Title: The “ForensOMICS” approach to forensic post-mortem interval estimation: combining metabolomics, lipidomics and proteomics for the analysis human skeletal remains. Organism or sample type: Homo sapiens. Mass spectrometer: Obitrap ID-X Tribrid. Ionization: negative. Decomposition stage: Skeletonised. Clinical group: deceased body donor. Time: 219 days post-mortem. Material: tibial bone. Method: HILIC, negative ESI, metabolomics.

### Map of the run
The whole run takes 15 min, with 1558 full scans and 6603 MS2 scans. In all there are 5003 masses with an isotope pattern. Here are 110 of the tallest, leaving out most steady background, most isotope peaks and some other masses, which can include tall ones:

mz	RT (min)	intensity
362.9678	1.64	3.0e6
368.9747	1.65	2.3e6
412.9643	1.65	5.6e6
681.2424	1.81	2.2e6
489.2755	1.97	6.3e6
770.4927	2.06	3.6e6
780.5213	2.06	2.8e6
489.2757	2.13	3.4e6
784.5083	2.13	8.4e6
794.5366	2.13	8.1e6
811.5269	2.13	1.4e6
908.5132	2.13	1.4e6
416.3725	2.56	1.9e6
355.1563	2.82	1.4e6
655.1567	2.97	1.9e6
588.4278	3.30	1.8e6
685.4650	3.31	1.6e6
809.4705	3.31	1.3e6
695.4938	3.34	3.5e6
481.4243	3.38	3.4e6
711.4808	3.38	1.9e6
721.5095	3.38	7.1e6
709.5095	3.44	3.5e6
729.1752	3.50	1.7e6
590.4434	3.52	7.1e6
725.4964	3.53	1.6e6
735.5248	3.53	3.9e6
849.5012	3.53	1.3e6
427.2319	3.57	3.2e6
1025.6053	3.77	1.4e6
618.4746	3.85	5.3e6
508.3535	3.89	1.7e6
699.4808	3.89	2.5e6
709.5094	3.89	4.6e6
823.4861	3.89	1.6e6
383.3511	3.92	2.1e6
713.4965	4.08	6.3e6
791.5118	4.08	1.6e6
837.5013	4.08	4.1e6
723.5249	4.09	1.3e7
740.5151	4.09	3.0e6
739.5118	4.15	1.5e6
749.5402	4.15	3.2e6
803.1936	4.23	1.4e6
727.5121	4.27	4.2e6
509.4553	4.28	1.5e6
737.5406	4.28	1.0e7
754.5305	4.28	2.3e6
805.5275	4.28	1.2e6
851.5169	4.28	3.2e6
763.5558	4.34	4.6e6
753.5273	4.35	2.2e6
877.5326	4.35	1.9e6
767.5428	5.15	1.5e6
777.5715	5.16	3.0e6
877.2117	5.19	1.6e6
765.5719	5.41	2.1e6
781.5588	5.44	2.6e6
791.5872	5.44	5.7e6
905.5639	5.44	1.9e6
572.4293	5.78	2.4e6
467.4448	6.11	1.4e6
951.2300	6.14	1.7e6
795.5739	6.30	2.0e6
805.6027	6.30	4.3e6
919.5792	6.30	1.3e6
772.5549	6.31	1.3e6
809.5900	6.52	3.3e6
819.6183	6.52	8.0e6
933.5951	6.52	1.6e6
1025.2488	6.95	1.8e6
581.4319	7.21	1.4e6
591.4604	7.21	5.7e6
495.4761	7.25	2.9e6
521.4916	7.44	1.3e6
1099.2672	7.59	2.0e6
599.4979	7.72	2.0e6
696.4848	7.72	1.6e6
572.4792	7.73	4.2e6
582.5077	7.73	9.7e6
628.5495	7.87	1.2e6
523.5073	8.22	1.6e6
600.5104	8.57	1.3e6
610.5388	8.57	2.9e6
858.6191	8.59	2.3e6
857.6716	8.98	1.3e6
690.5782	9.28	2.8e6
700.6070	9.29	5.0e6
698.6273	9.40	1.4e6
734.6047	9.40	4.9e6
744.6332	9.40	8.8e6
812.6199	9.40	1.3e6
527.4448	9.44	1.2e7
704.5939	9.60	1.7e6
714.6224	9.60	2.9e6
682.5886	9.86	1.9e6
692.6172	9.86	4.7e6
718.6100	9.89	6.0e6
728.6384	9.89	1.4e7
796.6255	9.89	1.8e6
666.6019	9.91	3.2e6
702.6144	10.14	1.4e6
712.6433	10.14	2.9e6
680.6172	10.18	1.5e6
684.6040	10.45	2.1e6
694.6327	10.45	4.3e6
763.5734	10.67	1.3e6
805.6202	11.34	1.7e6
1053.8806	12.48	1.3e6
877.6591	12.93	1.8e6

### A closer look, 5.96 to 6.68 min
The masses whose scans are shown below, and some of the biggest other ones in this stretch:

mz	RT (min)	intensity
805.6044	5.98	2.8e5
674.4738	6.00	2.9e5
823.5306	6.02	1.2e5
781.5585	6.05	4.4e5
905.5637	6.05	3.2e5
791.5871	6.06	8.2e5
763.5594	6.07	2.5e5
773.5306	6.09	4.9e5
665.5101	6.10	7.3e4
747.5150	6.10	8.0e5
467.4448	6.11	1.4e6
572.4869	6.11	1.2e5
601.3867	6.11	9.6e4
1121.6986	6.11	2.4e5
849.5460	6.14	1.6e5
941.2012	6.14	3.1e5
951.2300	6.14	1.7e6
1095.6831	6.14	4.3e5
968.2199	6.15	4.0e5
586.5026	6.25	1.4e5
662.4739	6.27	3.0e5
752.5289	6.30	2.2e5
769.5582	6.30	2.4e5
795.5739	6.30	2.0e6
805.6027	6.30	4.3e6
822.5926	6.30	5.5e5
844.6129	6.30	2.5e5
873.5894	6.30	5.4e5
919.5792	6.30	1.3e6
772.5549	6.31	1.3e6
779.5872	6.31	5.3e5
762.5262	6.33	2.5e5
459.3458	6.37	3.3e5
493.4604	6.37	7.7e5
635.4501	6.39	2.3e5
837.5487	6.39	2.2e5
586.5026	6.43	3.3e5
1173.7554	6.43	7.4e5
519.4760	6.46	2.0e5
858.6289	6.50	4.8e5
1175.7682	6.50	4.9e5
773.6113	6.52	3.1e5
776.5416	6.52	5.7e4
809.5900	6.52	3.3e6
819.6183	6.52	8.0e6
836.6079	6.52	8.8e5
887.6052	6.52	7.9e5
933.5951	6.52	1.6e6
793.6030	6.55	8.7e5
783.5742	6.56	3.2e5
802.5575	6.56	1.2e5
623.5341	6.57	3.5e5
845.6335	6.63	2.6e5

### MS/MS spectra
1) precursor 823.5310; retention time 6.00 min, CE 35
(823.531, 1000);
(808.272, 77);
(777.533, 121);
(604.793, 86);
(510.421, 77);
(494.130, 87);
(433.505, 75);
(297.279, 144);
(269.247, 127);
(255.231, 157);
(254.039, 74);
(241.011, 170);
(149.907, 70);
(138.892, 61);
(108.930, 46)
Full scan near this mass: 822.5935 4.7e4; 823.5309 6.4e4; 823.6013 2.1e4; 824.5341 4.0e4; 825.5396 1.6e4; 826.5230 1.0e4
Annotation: [M-H]- of PI 16:0_17:0, C42H81O13P (rule-based lipid annotation).
Fragment ions:
- 823.531 C42H80O13P- precursor
- 297.279 C19H37O2-
- 269.247 C17H33O2-
- 255.231 C16H31O2-
- 241.011 C6H10O8P-

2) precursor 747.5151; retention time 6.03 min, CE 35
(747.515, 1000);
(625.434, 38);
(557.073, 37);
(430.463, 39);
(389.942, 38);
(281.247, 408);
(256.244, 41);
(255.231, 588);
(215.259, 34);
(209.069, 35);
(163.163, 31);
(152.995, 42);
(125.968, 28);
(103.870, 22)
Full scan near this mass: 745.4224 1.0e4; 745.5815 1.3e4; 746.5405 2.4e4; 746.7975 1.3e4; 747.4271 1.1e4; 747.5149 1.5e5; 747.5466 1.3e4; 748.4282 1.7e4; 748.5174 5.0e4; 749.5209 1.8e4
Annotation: Level 3: PG 16:0_18:1 | C40H77O10P | [M-H]-.
Fragment ions:
- 747.515 C40H76O10P- precursor
- 281.247 C18H33O2-
- 255.231 C16H31O2-
- 152.995 C3H6O5P-

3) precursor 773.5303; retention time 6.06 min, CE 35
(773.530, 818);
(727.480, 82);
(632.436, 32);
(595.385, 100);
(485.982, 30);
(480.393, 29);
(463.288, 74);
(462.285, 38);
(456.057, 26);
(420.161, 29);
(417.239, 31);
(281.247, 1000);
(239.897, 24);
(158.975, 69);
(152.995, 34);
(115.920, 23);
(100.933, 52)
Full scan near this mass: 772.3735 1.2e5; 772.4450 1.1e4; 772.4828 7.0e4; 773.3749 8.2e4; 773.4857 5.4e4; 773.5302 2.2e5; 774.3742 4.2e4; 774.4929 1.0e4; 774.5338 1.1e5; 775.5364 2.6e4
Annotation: Fragments are those of a phosphatidylglycerol (or its isomer BMP). Mass fits PG 18:1_18:1, C42H79O10P, as [M-H]-.
Fragment ions:
- 773.530 C42H78O10P- precursor
- 281.247 C18H33O2-

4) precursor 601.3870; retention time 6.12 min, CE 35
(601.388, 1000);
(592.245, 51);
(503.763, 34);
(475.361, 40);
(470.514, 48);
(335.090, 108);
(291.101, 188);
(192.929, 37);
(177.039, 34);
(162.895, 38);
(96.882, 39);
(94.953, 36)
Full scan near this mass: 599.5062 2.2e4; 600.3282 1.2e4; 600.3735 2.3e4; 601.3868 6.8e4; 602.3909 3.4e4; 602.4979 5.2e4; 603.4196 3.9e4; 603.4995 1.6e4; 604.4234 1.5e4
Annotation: Tentative formulas, best first: C32H58O8P-, score 0.50.

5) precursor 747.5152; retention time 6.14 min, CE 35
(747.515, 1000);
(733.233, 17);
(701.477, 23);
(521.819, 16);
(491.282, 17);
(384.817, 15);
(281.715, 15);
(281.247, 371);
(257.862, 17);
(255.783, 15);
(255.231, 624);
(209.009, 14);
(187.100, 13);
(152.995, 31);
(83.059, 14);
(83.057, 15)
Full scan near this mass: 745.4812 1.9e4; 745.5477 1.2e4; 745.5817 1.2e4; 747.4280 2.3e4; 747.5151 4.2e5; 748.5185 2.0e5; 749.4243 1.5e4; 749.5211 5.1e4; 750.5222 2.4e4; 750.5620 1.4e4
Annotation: [M-H]- of PG 16:0_18:1, C40H77O10P (rule-based lipid annotation).
Fragment ions:
- 747.515 C40H76O10P- precursor
- 281.247 C18H33O2-
- 255.231 C16H31O2-
- 152.995 C3H6O5P-

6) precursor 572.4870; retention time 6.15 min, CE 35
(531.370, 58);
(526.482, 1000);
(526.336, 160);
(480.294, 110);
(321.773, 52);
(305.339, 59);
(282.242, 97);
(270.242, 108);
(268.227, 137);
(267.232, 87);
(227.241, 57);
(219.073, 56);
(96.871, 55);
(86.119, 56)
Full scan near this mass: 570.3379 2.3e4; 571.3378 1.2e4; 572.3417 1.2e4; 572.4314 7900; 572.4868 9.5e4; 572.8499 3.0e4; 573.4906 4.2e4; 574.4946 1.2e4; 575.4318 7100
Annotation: Composition C33H66NO6-; not identified further. Class: Sphingolipids.
Fragment ions:
- 526.482 C32H64NO4- (loss of CH2O2)
- 282.242 C17H32NO2-
- 270.242 C16H32NO2-
- 268.227 C16H30NO2-
- 267.232 C17H31O2-

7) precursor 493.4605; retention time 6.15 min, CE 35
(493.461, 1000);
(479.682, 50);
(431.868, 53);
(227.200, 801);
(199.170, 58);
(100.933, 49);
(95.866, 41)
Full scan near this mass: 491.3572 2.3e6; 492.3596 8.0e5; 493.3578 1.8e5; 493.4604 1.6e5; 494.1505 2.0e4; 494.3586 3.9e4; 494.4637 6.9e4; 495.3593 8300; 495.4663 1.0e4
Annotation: Likely formula C32H62O3 ([M-H]-, ion C32H61O3-).
Candidates for C32H62O3 [M-H]-, with the chance of each:
- [(Z,12R)-12-hydroxyoctadec-9-enyl] tetradecanoate, CCCCCCCCCCCCCC(=O)OCCCCCCCCC=CCC(O)CCCCCC, p=0.40
- tetradecanoyl octadecanoate, CCCCCCCCCCCCCCCCCC(=O)OC(=O)CCCCCCCCCCCCC, p=0.06
- dodecanoyl icosanoate, CCCCCCCCCCCCCCCCCCCC(=O)OC(=O)CCCCCCCCCCC, p=0.06
- 1-oxotetradecan-3-yl octadecanoate, CCCCCCCCCCCCCCCCCC(=O)OC(CC=O)CCCCCCCCCCC, p=0.03
- other, p=0.45
Fragment ions:
- 493.461 C32H61O3- precursor
- 227.200 C14H27O2-
- 199.170 C12H23O2-

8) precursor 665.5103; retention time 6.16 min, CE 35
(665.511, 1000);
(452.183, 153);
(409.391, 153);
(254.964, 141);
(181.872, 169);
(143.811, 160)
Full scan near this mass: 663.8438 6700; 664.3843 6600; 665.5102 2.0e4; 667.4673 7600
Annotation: Reads as inorganic or metal-containing ion.

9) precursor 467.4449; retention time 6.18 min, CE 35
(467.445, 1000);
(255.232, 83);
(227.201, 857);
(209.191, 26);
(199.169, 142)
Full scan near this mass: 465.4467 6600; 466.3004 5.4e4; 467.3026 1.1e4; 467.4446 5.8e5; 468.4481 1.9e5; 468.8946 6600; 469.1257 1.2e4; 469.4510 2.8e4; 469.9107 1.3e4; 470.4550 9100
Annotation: Composition C30H59O3-; not identified further. Class: Fatty Acyls.
Fragment ions:
- 467.445 C30H59O3- precursor
- 255.232 C16H31O2-
- 227.201 C14H27O2-
- 199.169 C12H23O2-

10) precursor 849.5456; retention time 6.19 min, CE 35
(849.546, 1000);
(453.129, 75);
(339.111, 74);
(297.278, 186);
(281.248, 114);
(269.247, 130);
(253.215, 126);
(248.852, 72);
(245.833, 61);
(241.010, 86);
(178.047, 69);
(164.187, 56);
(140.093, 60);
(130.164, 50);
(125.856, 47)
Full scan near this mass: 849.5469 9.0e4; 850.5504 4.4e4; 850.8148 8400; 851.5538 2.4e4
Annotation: Fragments are those of a phosphatidylinositol. Mass fits PI 35:1, C44H83O13P, as [M-H]-. Only the total of carbons and double bonds is known.
Fragment ions:
- 849.546 C44H82O13P- precursor
- 339.111 C20H20O3P-
- 297.278 C19H37O2-
- 281.248 C18H33O2-
- 269.247 C17H33O2-
- 253.215 C16H29O2-
- 241.010 C6H10O8P-

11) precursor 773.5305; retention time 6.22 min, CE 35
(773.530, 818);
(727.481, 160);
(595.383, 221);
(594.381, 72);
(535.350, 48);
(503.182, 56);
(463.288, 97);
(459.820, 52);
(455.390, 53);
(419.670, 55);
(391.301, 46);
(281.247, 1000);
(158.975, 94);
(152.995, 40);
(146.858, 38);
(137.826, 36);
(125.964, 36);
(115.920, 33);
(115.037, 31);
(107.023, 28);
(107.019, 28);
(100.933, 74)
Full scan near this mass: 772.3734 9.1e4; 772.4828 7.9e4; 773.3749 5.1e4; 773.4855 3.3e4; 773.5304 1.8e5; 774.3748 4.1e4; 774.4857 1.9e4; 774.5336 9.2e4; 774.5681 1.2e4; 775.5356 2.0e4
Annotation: [M-H]- of PG 18:1_18:1, C42H79O10P (rule-based lipid annotation). Double-bond positions are not determined.
Fragment ions:
- 773.530 C42H78O10P- precursor
- 455.390 C31H51O2-
- 281.247 C18H33O2-

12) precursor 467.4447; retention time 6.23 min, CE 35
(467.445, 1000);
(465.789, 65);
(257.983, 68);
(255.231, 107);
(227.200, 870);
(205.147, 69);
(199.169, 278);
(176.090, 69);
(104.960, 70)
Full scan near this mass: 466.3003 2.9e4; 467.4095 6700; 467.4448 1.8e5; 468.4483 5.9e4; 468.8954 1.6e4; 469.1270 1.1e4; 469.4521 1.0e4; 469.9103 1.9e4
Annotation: Composition C30H59O3-; not identified further.
Fragment ions:
- 467.445 C30H59O3- precursor
- 255.231 C16H31O2-
- 227.200 C14H27O2-
- 199.169 C12H23O2-

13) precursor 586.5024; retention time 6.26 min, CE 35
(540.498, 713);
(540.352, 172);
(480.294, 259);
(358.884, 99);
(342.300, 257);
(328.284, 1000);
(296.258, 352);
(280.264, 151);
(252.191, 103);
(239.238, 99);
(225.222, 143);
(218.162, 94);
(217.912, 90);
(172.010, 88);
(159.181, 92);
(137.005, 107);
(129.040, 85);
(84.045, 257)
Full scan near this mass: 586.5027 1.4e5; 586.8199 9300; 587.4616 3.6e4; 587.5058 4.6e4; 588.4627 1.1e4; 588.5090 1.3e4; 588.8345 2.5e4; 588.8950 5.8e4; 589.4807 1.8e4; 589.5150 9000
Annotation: Composition C34H68NO6-; not identified further. Class: Sphingolipids.
Fragment ions:
- 540.498 C33H66NO4- (loss of CH2O2)
- 342.300 C20H40NO3-
- 328.284 C19H38NO3-
- 296.258 C18H34NO2-
- 280.264 C18H34NO-
- 239.238 C16H31O-
- 225.222 C15H29O-
- 84.045 C4H6NO-

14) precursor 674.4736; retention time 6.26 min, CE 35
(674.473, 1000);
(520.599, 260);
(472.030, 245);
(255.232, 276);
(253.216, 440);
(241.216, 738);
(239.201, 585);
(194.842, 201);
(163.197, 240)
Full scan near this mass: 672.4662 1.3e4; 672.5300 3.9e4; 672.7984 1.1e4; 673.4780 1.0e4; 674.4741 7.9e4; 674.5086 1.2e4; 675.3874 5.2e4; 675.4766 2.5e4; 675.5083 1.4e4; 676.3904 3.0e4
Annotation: Likely formula C36H70NO8P ([M-H]-, ion C36H69NO8P-). Class: Glycerophospholipids.
Fragment ions:
- 674.473 C36H69NO8P- precursor
- 255.232 C16H31O2-
- 253.216 C16H29O2-
- 241.216 C15H29O2-
- 239.201 C15H27O2-

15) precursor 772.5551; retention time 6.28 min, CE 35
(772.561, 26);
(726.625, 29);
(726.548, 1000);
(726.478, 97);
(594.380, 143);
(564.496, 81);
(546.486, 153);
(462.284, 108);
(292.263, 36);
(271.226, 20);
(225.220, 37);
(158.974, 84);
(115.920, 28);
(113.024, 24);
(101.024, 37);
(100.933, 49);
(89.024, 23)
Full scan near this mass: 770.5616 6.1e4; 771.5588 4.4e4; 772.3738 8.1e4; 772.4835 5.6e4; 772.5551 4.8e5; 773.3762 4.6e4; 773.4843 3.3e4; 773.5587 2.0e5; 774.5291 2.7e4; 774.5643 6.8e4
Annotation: Composition C42H78NO11-; not identified further.
Fragment ions:
- 772.561 C42H78NO11- precursor
- 726.548 C41H76NO9- (loss of CH2O2)
- 594.380 C29H56NO11-
- 564.496 C35H66NO4-
- 546.486 C35H64NO3-

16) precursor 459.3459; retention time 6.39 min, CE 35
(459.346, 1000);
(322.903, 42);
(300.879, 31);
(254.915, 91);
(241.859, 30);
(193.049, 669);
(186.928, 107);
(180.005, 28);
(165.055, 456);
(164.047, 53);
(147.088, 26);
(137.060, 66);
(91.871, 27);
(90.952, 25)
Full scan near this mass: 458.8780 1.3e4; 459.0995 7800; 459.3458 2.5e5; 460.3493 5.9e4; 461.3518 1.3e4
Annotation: Likely formula C29H48O4 ([M-H]-, ion C29H47O4-). Class: Prenol lipids.
Fragment ions:
- 459.346 C29H47O4- precursor
- 193.049 C10H9O4-
- 165.055 C9H9O3-
- 137.060 C8H9O2-

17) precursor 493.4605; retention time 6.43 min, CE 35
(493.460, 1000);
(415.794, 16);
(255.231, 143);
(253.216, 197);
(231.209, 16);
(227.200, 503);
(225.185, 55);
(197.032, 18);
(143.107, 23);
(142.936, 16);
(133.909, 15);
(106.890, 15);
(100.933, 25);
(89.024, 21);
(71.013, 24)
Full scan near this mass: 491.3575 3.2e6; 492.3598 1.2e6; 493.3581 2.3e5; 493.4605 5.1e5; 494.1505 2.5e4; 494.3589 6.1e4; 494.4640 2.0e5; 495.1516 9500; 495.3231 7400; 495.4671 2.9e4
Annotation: Best ion formula, uncertain: C32H61O3-.
Candidates for C32H62O3 [M-H]-, with the chance of each:
- [(Z,12R)-12-hydroxyoctadec-9-enyl] tetradecanoate, CCCCCCCCCCCCCC(=O)OCCCCCCCCC=CCC(O)CCCCCC, p=0.42
- 14-hydroxytetradecyl (Z)-octadec-9-enoate, CCCCCCCCC=CCCCCCCCC(=O)OCCCCCCCCCCCCCCO, p=0.04
- other, p=0.54
Fragment ions:
- 493.460 C32H61O3- precursor
- 255.231 C16H31O2-
- 253.216 C16H29O2-
- 227.200 C14H27O2-
- 225.185 C14H25O2-
- 143.107 C8H15O2-
- 89.024 C3H5O3-
- 71.013 C3H3O2-

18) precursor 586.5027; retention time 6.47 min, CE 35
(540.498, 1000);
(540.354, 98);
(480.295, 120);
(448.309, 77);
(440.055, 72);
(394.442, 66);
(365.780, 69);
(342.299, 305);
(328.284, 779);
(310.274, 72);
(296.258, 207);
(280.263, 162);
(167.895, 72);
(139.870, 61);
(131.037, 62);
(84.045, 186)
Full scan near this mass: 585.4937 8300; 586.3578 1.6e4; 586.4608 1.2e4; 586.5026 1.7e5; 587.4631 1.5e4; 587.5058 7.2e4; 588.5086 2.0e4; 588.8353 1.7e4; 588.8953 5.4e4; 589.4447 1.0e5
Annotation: Composition C34H68NO6-; not identified further.
Fragment ions:
- 540.498 C33H66NO4- (loss of CH2O2)
- 394.442 C27H56N-
- 342.299 C20H40NO3-
- 328.284 C19H38NO3-
- 310.274 C19H36NO2-
- 296.258 C18H34NO2-
- 280.263 C18H34NO-
- 84.045 C4H6NO-

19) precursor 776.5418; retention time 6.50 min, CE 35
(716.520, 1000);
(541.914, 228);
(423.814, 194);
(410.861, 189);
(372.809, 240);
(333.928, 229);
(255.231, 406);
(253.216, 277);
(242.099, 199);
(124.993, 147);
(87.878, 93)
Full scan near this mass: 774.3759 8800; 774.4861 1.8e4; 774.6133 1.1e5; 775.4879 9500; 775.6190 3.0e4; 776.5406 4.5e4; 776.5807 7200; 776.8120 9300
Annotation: phosphatidylcholine; PC 16:0_16:1; C40H78NO8P; [M+HCOO]-. Double-bond positions are not determined.
Fragment ions:
- 716.520 C39H75NO8P- (loss of C2H4O2)
- 255.231 C16H31O2-
- 253.216 C16H29O2-

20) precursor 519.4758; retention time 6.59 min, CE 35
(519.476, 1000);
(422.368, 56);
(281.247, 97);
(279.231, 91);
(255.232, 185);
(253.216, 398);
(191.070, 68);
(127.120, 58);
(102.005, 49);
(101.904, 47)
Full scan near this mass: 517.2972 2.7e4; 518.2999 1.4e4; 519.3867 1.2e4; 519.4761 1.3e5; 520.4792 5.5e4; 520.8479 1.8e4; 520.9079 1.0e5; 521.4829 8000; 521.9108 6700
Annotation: Likely formula C34H64O3 ([M-H]-, ion C34H63O3-).
Candidates for C34H64O3 [M-H]-, with the chance of each:
- [(Z,12R)-12-hydroxyoctadec-9-enyl] (Z)-hexadec-9-enoate, CCCCCCC=CCCCCCCCC(=O)OCCCCCCCCC=CCC(O)CCCCCC, p=0.20
- [(Z)-hexadec-9-enoyl] octadecanoate, CCCCCCC=CCCCCCCCC(=O)OC(=O)CCCCCCCCCCCCCCCCC, p=0.12
- 16-hydroxyhexadecyl (9Z,12Z)-octadeca-9,12-dienoate, CCCCCC=CCC=CCCCCCCCC(=O)OCCCCCCCCCCCCCCCCO, p=0.06
- other, p=0.62
Fragment ions:
- 519.476 C34H63O3- precursor
- 281.247 C18H33O2-
- 279.231 C18H31O2-
- 255.232 C16H31O2-
- 253.216 C16H29O2-

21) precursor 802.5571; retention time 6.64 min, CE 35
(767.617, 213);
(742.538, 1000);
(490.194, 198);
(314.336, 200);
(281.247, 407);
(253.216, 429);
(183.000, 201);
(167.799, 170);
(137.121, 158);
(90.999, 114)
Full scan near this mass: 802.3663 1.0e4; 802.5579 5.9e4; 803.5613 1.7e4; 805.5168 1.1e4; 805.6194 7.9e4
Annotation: Fragments are those of a phosphatidylcholine. Mass fits PC 16:1_18:1, C42H80NO8P, as [M+HCOO]-.
Fragment ions:
- 742.538 C41H77NO8P- (loss of C2H4O2)
- 281.247 C18H33O2-
- 253.216 C16H29O2-

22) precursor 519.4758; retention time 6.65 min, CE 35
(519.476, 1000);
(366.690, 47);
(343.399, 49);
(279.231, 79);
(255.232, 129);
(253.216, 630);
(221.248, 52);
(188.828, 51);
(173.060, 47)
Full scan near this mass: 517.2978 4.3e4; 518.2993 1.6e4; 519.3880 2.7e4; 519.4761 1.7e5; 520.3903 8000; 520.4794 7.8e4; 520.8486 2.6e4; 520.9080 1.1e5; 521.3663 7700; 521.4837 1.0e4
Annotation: Likely formula C34H64O3 ([M-H]-, ion C34H63O3-).
Candidates for C34H64O3 [M-H]-, with the chance of each:
- [(Z,12R)-12-hydroxyoctadec-9-enyl] (Z)-hexadec-9-enoate, CCCCCCC=CCCCCCCCC(=O)OCCCCCCCCC=CCC(O)CCCCCC, p=0.20
- [(Z)-hexadec-9-enoyl] octadecanoate, CCCCCCC=CCCCCCCCC(=O)OC(=O)CCCCCCCCCCCCCCCCC, p=0.12
- 16-hydroxyhexadecyl (9Z,12Z)-octadeca-9,12-dienoate, CCCCCC=CCC=CCCCCCCCC(=O)OCCCCCCCCCCCCCCCCO, p=0.06
- other, p=0.62
Fragment ions:
- 519.476 C34H63O3- precursor
- 279.231 C18H31O2-
- 255.232 C16H31O2-
- 253.216 C16H29O2-

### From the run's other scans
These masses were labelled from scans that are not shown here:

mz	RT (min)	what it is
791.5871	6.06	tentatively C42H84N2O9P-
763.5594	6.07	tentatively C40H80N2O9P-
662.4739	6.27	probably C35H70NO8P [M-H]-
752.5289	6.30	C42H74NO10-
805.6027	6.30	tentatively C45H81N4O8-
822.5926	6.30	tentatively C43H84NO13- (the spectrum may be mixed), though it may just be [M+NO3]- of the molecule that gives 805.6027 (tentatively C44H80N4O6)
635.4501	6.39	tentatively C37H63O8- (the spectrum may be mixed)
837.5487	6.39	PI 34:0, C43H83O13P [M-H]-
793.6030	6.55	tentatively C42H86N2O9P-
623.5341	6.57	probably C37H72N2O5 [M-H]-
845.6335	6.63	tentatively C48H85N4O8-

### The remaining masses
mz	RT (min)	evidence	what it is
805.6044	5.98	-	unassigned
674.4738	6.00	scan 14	probably C36H70NO8P [M-H]-
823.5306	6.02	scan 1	PI 16:0_17:0, C42H81O13P [M-H]-
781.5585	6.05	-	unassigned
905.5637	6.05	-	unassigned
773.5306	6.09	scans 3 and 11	PG 18:1_18:1 or its isomer BMP, C42H79O10P [M-H]-
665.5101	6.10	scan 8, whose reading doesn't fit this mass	unassigned
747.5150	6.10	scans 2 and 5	PG 16:0_18:1 or its isomer BMP, C40H77O10P [M-H]-
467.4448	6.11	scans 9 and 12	C30H59O3-
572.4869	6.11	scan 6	C33H66NO6-
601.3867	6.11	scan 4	unassigned
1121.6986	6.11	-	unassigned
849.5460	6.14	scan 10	PI 35:1, C44H83O13P [M-H]-
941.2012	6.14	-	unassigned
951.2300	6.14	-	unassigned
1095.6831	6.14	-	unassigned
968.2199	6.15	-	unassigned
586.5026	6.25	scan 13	C34H68NO6-
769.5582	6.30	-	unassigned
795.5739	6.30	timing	probably [M+Cl]- of the molecule that gives 805.6027 (tentatively C44H80N4O6)
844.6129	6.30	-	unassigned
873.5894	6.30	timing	probably [M+HCOO+HCOONa]- of the molecule that gives 805.6027 (tentatively C44H80N4O6)
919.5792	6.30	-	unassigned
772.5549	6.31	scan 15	C42H78NO11-
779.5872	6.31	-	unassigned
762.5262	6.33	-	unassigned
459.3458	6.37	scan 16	probably C29H48O4 [M-H]-
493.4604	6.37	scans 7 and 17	probably C32H62O3 [M-H]-
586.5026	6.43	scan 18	C34H68NO6-
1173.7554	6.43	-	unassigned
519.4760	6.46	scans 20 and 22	probably C34H64O3 [M-H]-
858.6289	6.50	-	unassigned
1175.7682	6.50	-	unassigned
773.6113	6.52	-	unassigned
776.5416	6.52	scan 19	PC 16:0_16:1, C40H78NO8P [M+HCOO]-
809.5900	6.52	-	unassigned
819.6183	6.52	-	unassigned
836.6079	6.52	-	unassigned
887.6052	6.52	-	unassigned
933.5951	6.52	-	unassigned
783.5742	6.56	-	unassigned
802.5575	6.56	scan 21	PC 16:1_18:1, C42H80NO8P [M+HCOO]-

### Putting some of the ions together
- At 6.30 min, 3 masses probably come from one molecule, C44H80N4O6: 805.6027 [M+HCOO]-, 795.5739 [M+Cl]- and 873.5894 [M+HCOO+HCOONa]-.